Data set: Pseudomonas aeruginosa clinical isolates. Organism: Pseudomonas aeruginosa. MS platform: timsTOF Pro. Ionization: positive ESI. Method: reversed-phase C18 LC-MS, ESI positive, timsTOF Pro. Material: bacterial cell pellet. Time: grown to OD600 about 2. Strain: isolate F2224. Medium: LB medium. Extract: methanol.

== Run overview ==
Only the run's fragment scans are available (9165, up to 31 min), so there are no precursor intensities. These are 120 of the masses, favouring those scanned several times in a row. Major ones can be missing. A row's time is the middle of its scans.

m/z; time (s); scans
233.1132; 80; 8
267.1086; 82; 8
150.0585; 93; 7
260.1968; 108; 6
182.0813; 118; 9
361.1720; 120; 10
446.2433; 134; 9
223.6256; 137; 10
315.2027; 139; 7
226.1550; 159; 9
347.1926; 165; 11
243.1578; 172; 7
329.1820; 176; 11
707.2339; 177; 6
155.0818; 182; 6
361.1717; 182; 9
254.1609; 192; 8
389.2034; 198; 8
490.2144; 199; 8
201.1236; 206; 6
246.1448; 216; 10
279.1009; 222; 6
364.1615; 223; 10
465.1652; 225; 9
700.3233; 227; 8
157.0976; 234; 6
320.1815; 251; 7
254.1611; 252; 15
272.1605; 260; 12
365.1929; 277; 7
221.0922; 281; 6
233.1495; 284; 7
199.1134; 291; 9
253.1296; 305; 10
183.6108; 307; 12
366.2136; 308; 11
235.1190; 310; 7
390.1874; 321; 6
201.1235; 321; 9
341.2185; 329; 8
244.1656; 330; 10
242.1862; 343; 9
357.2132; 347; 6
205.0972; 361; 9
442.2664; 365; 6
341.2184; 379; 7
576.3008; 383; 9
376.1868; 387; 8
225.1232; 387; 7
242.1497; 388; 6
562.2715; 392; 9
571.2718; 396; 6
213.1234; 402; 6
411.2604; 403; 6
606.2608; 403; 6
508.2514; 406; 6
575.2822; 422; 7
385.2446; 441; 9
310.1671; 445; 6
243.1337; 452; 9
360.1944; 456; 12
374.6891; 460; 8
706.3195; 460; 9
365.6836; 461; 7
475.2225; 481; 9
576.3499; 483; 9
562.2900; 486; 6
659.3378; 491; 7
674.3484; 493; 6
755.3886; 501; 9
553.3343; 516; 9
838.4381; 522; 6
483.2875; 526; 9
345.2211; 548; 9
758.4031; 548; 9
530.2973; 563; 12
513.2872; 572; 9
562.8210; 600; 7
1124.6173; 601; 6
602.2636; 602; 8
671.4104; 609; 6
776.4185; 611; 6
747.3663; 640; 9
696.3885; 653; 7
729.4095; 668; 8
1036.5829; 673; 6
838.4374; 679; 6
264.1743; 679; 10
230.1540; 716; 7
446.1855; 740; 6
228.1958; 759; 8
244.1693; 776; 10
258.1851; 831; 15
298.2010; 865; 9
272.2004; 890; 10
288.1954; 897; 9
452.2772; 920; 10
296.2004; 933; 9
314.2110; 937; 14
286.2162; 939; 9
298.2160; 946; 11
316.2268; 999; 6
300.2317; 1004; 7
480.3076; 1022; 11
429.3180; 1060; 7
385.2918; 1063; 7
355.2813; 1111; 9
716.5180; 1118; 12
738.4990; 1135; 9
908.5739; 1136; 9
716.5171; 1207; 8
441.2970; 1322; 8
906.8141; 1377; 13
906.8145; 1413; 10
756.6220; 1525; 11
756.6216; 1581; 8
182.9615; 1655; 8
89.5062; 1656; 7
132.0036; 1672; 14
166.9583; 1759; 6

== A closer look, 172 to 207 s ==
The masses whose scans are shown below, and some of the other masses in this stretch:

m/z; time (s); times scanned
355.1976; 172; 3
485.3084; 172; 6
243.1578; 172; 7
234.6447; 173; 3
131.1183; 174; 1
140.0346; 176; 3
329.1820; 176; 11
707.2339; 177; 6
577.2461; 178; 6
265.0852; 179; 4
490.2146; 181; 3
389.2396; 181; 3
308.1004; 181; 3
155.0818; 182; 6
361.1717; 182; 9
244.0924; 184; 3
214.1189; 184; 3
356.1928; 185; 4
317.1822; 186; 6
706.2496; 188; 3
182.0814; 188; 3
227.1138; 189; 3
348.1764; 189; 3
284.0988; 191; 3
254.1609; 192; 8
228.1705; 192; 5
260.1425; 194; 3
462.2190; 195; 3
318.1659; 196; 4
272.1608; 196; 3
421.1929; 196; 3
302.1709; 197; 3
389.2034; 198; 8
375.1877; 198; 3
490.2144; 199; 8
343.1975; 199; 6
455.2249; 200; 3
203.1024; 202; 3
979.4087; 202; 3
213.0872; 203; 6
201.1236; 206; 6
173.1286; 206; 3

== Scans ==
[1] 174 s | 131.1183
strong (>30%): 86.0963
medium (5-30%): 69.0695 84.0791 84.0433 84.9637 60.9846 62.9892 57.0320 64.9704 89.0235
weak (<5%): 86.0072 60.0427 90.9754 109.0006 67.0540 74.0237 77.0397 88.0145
C6H15N2O+; most likely C6H14N2O as [M+H]+. No structure assigned. Likely class: Carboxylic acids and derivatives. This scan alone may not settle the call.
Annotated peaks:
  69.0695: C5H9+ (CH6N2O lost)
  86.0963: C5H12N+ (CH3NO lost)
Possible structures for C6H14N2O [M+H]+ (probability):
  isoleucinamide, CCC(C)C(N)C(N)=O: 11%
  CC(C)CC(N)C(N)=O: 7%
  norleucinamide, CCCCC(N)C(N)=O: 6%
  none of these: 76%

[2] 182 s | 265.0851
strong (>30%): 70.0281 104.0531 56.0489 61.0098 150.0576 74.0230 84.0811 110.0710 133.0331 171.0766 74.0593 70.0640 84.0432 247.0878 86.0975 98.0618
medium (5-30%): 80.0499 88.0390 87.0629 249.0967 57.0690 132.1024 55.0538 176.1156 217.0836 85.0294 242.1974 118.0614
C9H17N2O5S+; most likely C9H16N2O5S as [M+H]+. No structure assigned. Likely class: Carboxylic acids and derivatives.
Annotated peaks:
  55.0538: C4H7+
  56.0489: C3H6N+
  57.0690: C4H9+
  61.0098: C2H5S+
  70.0281: C3H4NO+
  74.0230: C2H4NO2+
  74.0593: C3H8NO+
  80.0499: C5H6N+
  84.0811: C5H10N+
  85.0294: C4H5O2+
  86.0975: C5H12N+
  88.0390: C3H6NO2+
  104.0531: C4H10NS+
  132.1024: C6H14NO2+
  150.0576: C5H12NO2S+
  171.0766: C7H11N2O3+ (C2H6O2S lost)
Possible structures for C9H16N2O5S [M+H]+ (probability):
  Asp-Met, CSCCC(NC(=O)C(N)CC(=O)O)C(=O)O: 10%
  Methionyl-Aspartate, CSCCC(N)C(=O)NC(CC(=O)O)C(=O)O: 9%
  CSCCC(NC=O)C(=O)NC(CO)C(=O)O: 6%
  none of these: 75%

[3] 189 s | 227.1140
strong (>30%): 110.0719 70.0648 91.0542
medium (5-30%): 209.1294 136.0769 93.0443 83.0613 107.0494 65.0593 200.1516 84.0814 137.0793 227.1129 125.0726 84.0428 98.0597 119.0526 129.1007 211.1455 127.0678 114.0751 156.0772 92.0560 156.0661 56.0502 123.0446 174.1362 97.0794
C9H15N4O3+; most likely C9H14N4O3 as [M+H]+. No structure assigned. Likely class: Carboxylic acids and derivatives.
Annotated peaks:
  56.0502: C3H6N+
  70.0648: C4H8N+
  83.0613: C4H7N2+
  84.0814: C5H10N+
  91.0542: C7H7+
  93.0443: C5H5N2+
  98.0597: C5H8NO+
  107.0494: C7H7O+
  110.0719: C5H8N3+
  123.0446: C7H7O2+
  136.0769: C8H10NO+ (CH5N3O2 lost)
  156.0661: C7H10NO3+ (C2H5N3 lost)
  156.0772: C6H10N3O2+ (C3H5NO lost)
  227.1129: C9H15N4O3+ (precursor)

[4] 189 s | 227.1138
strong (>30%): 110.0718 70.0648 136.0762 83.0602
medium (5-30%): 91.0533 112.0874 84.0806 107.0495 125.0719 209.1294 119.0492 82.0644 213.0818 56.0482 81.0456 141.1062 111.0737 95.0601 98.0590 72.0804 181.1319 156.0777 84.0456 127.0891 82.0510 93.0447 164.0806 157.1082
C9H15N4O3+; most likely C9H14N4O3 as [M+H]+. No structure assigned.
Annotated peaks:
  70.0648: C4H8N+
  72.0804: C4H10N+
  81.0456: C4H5N2+
  82.0644: C5H8N+
  83.0602: C4H7N2+
  84.0806: C5H10N+
  93.0447: C5H5N2+
  95.0601: C5H7N2+
  107.0495: C7H7O+
  110.0718: C5H8N3+
  112.0874: C5H10N3+
  125.0719: C6H9N2O+
  136.0762: C8H10NO+ (CH5N3O2 lost)
  156.0777: C6H10N3O2+ (C3H5NO lost)
  157.1082: C6H13N4O+ (C3H2O2 lost)

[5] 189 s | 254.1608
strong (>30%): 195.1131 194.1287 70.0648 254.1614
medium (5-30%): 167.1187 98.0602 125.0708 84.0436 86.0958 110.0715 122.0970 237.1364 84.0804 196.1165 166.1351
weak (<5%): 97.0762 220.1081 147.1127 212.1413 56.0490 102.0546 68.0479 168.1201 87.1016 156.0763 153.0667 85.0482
Composition C11H20N5O2+; not identified further. Likely class: Carboxylic acids and derivatives.
Annotated peaks:
  70.0648: C4H8N+
  84.0436: C4H6NO+
  84.0804: C5H10N+
  86.0958: C5H12N+
  97.0762: C5H9N2+
  98.0602: C5H8NO+
  110.0715: C5H8N3+
  122.0970: C8H12N+
  125.0708: C6H9N2O+
  166.1351: C9H16N3+ (C2H4N2O2 lost)
  167.1187: C9H15N2O+ (C2H5N3O lost)
  194.1287: C10H16N3O+ (CH4N2O lost)
  195.1131: C10H15N2O2+ (CH5N3 lost)
  254.1614: C11H20N5O2+ (precursor)

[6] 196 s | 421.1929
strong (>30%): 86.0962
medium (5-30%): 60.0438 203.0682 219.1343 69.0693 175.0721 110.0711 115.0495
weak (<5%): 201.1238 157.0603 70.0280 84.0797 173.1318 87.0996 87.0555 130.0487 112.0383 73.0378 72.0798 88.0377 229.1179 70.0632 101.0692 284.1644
C16H29N4O9+; most likely C16H28N4O9 as [M+H]+. No structure assigned. Likely class: Polypeptides.
Annotated peaks:
  60.0438: C2H6NO+
  69.0693: C5H9+
  70.0280: C3H4NO+
  86.0962: C5H12N+
  110.0711: C5H8N3+
  115.0495: C4H7N2O2+
  157.0603: C6H9N2O3+
  173.1318: C13H17+
  175.0721: C6H11N2O4+
  201.1238: C9H17N2O3+
  203.0682: C10H9N3O2+•
  219.1343: C9H19N2O4+
Possible structures for C16H28N4O9 [M+H]+ (probability):
  CCC(C)C(NC(=O)C(CO)NC(=O)C(N)CC(=O)O)C(=O)NC(CO)C(=O)O (in silico): 6%
  CCC(C)C(NC(=O)C(CC(=O)O)NC(=O)C(N)CO)C(=O)NC(CO)C(=O)O (in silico): 4%
  none of these: 90%

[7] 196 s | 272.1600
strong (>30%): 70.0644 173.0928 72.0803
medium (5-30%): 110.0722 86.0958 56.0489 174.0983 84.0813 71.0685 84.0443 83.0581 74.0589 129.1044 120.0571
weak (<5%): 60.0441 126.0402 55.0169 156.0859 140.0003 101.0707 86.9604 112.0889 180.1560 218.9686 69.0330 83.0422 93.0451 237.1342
C12H22N3O4+; most likely C12H21N3O4 as [M+H]+. No structure assigned. Likely class: Carboxylic acids and derivatives.
Annotated peaks:
  56.0489: C3H6N+
  60.0441: C2H6NO+
  70.0644: C4H8N+
  72.0803: C4H10N+
  84.0443: C4H6NO+
  84.0813: C5H10N+
  86.0958: C5H12N+
  110.0722: C5H8N3+
  173.0928: C7H13N2O3+ (C5H9NO lost)
Possible structures for C12H21N3O4 [M+H]+ (probability):
  Val-Pro-Gly, CC(C)C(N)C(=O)N1CCCC1C(=O)NCC(=O)O: 46%
  none of these: 54%

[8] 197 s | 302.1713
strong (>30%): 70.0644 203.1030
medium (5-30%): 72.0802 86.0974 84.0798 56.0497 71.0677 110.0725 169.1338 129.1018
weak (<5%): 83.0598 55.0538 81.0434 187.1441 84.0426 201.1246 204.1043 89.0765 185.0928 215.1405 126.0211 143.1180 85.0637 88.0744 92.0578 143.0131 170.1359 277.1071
C13H24N3O5+; most likely C13H23N3O5 as [M+H]+. No structure assigned. Likely class: Polypeptides.
Annotated peaks:
  56.0497: C3H6N+
  70.0644: C4H8N+
  72.0802: C4H10N+
  83.0598: C4H7N2+
  86.0974: C5H12N+
  129.1018: C6H13N2O+
  169.1338: C9H17N2O+
  203.1030: C8H15N2O4+ (C5H9NO lost)

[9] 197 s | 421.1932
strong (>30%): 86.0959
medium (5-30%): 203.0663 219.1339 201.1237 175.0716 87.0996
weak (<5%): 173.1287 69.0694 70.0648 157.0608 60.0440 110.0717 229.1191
C16H29N4O9+; most likely C16H28N4O9 as [M+H]+. No structure assigned. Likely class: Polypeptides.
Annotated peaks:
  86.0959: C5H12N+
  173.1287: C8H17N2O2+
  175.0716: C6H11N2O4+
  201.1237: C9H17N2O3+
  203.0663: C7H11N2O5+
  219.1339: C9H19N2O4+
Possible structures for C16H28N4O9 [M+H]+ (probability):
  CCC(C)C(NC(=O)C(CO)NC(=O)C(N)CC(=O)O)C(=O)NC(CO)C(=O)O (in silico): 6%
  CCC(C)C(NC(=O)C(CC(=O)O)NC(=O)C(N)CO)C(=O)NC(CO)C(=O)O (in silico): 4%
  none of these: 90%

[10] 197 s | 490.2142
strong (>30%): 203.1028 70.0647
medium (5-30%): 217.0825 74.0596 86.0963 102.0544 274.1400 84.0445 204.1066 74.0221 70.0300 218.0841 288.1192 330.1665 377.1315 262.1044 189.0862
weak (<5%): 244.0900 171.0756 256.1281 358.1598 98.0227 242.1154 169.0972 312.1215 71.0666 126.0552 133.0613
C19H32N5O10+; most likely C19H31N5O10 as [M+H]+. No structure assigned. Likely class: Polypeptides.
Annotated peaks:
  70.0647: C4H8N+
  74.0596: C3H8NO+
  84.0445: C4H6NO+
  86.0963: C5H12N+
  102.0544: C4H8NO2+
  203.1028: C8H15N2O4+
  217.0825: C8H13N2O5+
  262.1044: C9H16N3O6+
  274.1400: C11H20N3O5+
  288.1192: C11H18N3O6+
  330.1665: C14H24N3O6+
  377.1315: C13H21N4O9+

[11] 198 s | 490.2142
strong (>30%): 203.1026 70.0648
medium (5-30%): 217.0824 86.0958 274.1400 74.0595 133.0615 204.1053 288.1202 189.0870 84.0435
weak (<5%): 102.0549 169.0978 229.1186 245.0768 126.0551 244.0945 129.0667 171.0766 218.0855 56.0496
C19H32N5O10+; most likely C19H31N5O10 as [M+H]+. No structure assigned. Likely class: Polypeptides.
Annotated peaks:
  70.0648: C4H8N+
  74.0595: C3H8NO+
  86.0958: C5H12N+
  102.0549: C4H8NO2+
  133.0615: C4H9N2O3+
  189.0870: C7H13N2O4+
  203.1026: C8H15N2O4+
  217.0824: C8H13N2O5+
  274.1400: C11H20N3O5+
  288.1202: C11H18N3O6+

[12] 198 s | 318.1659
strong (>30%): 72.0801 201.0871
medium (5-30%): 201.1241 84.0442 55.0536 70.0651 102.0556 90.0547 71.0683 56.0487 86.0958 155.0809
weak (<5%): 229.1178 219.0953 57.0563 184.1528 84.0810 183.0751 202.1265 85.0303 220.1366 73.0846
C13H24N3O6+; most likely C13H23N3O6 as [M+H]+. No structure assigned. Likely class: Polypeptides.
Annotated peaks:
  55.0536: C4H7+
  56.0487: C3H6N+
  70.0651: C4H8N+
  72.0801: C4H10N+
  84.0442: C4H6NO+
  86.0958: C5H12N+
  90.0547: C3H8NO2+
  102.0556: C4H8NO2+
  155.0809: C7H11N2O2+
  201.0871: C8H13N2O4+
  201.1241: C9H17N2O3+
  229.1178: C10H17N2O4+ (C3H7NO2 lost)
Possible structures for C13H23N3O6 [M+H]+ (probability):
  Val-Glu-Ala, CC(NC(=O)C(CCC(=O)O)NC(=O)C(N)C(C)C)C(=O)O: 45%
  Val-Ala-Glu, CC(NC(=O)C(N)C(C)C)C(=O)NC(CCC(=O)O)C(=O)O: 7%
  none of these: 48%

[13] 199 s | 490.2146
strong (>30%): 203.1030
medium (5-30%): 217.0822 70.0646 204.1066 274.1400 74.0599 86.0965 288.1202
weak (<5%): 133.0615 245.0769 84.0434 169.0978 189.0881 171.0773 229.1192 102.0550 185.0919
C19H32N5O10+; most likely C19H31N5O10 as [M+H]+. No structure assigned. Likely class: Polypeptides.
Annotated peaks:
  70.0646: C4H8N+
  74.0599: C3H8NO+
  86.0965: C5H12N+
  133.0615: C4H9N2O3+
  203.1030: C8H15N2O4+
  217.0822: C8H13N2O5+
  274.1400: C11H20N3O5+
  288.1202: C11H18N3O6+

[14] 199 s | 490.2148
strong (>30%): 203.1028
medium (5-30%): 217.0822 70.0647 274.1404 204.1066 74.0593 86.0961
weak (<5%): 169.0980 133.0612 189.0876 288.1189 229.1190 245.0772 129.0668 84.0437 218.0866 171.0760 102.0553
C19H32N5O10+; most likely C19H31N5O10 as [M+H]+. No structure assigned. Likely class: Polypeptides.
Annotated peaks:
  70.0647: C4H8N+
  74.0593: C3H8NO+
  86.0961: C5H12N+
  169.0980: C8H13N2O2+
  203.1028: C8H15N2O4+
  217.0822: C8H13N2O5+
  274.1404: C11H20N3O5+

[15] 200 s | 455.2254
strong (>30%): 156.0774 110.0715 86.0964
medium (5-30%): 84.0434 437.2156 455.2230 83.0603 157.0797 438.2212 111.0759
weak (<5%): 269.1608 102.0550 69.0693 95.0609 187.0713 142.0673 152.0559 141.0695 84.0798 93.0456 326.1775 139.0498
C19H31N6O7+; most likely C19H30N6O7 as [M+H]+. No structure assigned. Likely class: Polypeptides.
Annotated peaks:
  69.0693: C5H9+
  83.0603: C4H7N2+
  86.0964: C5H12N+
  102.0550: C4H8NO2+
  110.0715: C5H8N3+
  156.0774: C6H10N3O2+
  437.2156: C19H29N6O6+ (H2O lost)
  455.2230: C19H31N6O7+ (precursor)
Possible structures for C19H30N6O7 [M+H]+ (probability):
  CCC(C)C(NC(=O)CNC(=O)C(N)CCC(=O)O)C(=O)NC(Cc1cnc[nH]1)C(=O)O (in silico): 12%
  CC(C)CC(NC(=O)CNC(=O)C(N)CCC(=O)O)C(=O)NC(Cc1cnc[nH]1)C(=O)O (in silico): 4%
  none of these: 84%

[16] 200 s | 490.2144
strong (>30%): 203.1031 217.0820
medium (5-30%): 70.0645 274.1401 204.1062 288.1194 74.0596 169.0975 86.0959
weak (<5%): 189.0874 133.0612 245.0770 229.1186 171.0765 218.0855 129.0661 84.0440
C19H32N5O10+; most likely C19H31N5O10 as [M+H]+. No structure assigned. Likely class: Polypeptides.
Annotated peaks:
  70.0645: C4H8N+
  74.0596: C3H8NO+
  86.0959: C5H12N+
  133.0612: C4H9N2O3+
  169.0975: C8H13N2O2+
  189.0874: C7H13N2O4+
  203.1031: C8H15N2O4+
  217.0820: C8H13N2O5+
  274.1401: C11H20N3O5+
  288.1194: C11H18N3O6+

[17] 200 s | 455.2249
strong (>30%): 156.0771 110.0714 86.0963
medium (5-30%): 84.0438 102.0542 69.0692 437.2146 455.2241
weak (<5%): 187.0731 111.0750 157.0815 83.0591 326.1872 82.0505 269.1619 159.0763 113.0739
C19H31N6O7+; most likely C19H30N6O7 as [M+H]+. No structure assigned. Likely class: Polypeptides.
Annotated peaks:
  69.0692: C5H9+
  84.0438: C4H6NO+
  86.0963: C5H12N+
  110.0714: C5H8N3+
  156.0771: C6H10N3O2+
  187.0731: C8H7N6+
  437.2146: C19H29N6O6+ (H2O lost)
  455.2241: C19H31N6O7+ (precursor)
Possible structures for C19H30N6O7 [M+H]+ (probability):
  CCC(C)C(NC(=O)CNC(=O)C(N)CCC(=O)O)C(=O)NC(Cc1cnc[nH]1)C(=O)O (in silico): 12%
  CC(C)CC(NC(=O)CNC(=O)C(N)CCC(=O)O)C(=O)NC(Cc1cnc[nH]1)C(=O)O (in silico): 4%
  none of these: 84%

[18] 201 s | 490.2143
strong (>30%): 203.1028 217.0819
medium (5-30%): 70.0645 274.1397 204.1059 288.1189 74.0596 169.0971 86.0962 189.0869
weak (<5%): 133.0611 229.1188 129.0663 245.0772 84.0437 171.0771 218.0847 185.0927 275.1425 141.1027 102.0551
C19H32N5O10+; most likely C19H31N5O10 as [M+H]+. No structure assigned. Likely class: Polypeptides.
Annotated peaks:
  70.0645: C4H8N+
  74.0596: C3H8NO+
  86.0962: C5H12N+
  133.0611: C4H9N2O3+
  169.0971: C8H13N2O2+
  189.0869: C7H13N2O4+
  203.1028: C8H15N2O4+
  217.0819: C8H13N2O5+
  274.1397: C11H20N3O5+
  288.1189: C11H18N3O6+

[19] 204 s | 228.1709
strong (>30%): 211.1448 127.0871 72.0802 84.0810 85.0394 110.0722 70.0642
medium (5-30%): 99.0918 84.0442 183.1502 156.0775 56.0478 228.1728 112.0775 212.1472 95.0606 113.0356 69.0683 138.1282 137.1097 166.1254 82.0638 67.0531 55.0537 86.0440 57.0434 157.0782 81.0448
Composition C11H22N3O2+; not identified further. Likely class: Carboxylic acids and derivatives.
Annotated peaks:
  55.0537: C4H7+
  72.0802: C4H10N+
  81.0448: C4H5N2+
  84.0442: C4H6NO+
  84.0810: C5H10N+
  85.0394: C3H5N2O+
  95.0606: C5H7N2+
  99.0918: C5H11N2+
  110.0722: C5H8N3+
  113.0356: C4H5N2O2+
  127.0871: C6H11N2O+
  138.1282: C9H16N+ (C2H6N2O2 lost)
  156.0775: C6H10N3O2+ (C5H12 lost)
  183.1502: C10H19N2O+ (CH3NO lost)
  211.1448: C11H19N2O2+ (NH3 lost)
  228.1728: C11H22N3O2+ (precursor)
Possible structures for C11H21N3O2 [M+H]+ (probability):
  3-(4-aminobutyl)-6-propan-2-ylpiperazine-2,5-dione, CC(C)C1NC(=O)C(CCCCN)NC1=O (in silico): 10%
  none of these: 90%

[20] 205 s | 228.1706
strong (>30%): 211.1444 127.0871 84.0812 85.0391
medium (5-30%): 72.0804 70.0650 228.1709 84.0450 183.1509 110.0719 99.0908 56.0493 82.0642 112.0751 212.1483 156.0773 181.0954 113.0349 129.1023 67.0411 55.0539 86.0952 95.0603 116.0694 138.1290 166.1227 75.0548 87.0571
Composition C11H22N3O2+; not identified further. Likely class: Carboxylic acids and derivatives.
Annotated peaks:
  55.0539: C4H7+
  56.0493: C3H6N+
  70.0650: C4H8N+
  72.0804: C4H10N+
  75.0548: C2H7N2O+
  84.0450: C4H6NO+
  84.0812: C5H10N+
  85.0391: C3H5N2O+
  95.0603: C5H7N2+
  110.0719: C5H8N3+
  112.0751: C6H10NO+
  113.0349: C4H5N2O2+
  127.0871: C6H11N2O+
  129.1023: C6H13N2O+ (C5H9NO lost)
  156.0773: C6H10N3O2+ (C5H12 lost)
  166.1227: C10H16NO+ (CH6N2O lost)
  211.1444: C11H19N2O2+ (NH3 lost)
  228.1709: C11H22N3O2+ (precursor)
Possible structures for C11H21N3O2 [M+H]+ (probability):
  3-(4-aminobutyl)-6-propan-2-ylpiperazine-2,5-dione, CC(C)C1NC(=O)C(CCCCN)NC1=O (in silico): 10%
  none of these: 90%

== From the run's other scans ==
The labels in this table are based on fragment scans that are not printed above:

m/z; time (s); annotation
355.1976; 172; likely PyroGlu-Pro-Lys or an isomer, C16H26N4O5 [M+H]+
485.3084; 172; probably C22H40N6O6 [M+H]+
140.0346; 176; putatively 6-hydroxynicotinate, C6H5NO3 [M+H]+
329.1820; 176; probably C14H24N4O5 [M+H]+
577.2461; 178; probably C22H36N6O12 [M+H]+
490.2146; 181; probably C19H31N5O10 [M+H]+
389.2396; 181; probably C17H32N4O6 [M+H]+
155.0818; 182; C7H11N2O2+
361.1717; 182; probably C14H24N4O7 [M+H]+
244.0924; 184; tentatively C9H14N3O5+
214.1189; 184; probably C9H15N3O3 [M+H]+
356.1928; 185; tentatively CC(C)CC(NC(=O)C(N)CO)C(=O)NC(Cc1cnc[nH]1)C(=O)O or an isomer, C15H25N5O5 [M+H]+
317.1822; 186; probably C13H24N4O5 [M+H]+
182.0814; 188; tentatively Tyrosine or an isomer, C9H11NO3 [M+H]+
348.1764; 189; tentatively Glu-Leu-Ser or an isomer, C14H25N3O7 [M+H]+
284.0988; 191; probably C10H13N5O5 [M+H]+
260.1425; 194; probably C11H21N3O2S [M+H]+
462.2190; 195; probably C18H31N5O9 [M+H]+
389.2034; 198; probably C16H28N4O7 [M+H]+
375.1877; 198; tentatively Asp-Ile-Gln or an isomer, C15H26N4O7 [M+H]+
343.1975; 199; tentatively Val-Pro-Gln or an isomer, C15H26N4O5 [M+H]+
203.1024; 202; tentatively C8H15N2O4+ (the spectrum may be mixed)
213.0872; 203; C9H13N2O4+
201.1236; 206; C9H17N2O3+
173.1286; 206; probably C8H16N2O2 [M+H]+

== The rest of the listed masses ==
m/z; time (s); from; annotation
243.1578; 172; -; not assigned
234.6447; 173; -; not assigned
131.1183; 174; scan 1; probably C6H14N2O [M+H]+
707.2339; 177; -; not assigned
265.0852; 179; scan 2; probably C9H16N2O5S [M+H]+
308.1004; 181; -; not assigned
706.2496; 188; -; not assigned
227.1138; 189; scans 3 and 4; probably C9H14N4O3 [M+H]+
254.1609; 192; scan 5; C11H20N5O2+
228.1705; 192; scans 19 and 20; C11H22N3O2+
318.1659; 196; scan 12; probably C13H23N3O6 [M+H]+
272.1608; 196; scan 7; probably C12H21N3O4 [M+H]+
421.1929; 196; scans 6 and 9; probably C16H28N4O9 [M+H]+
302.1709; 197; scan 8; probably C13H23N3O5 [M+H]+
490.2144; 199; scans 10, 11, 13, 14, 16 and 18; probably C19H31N5O10 [M+H]+
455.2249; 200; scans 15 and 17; probably C19H30N6O7 [M+H]+
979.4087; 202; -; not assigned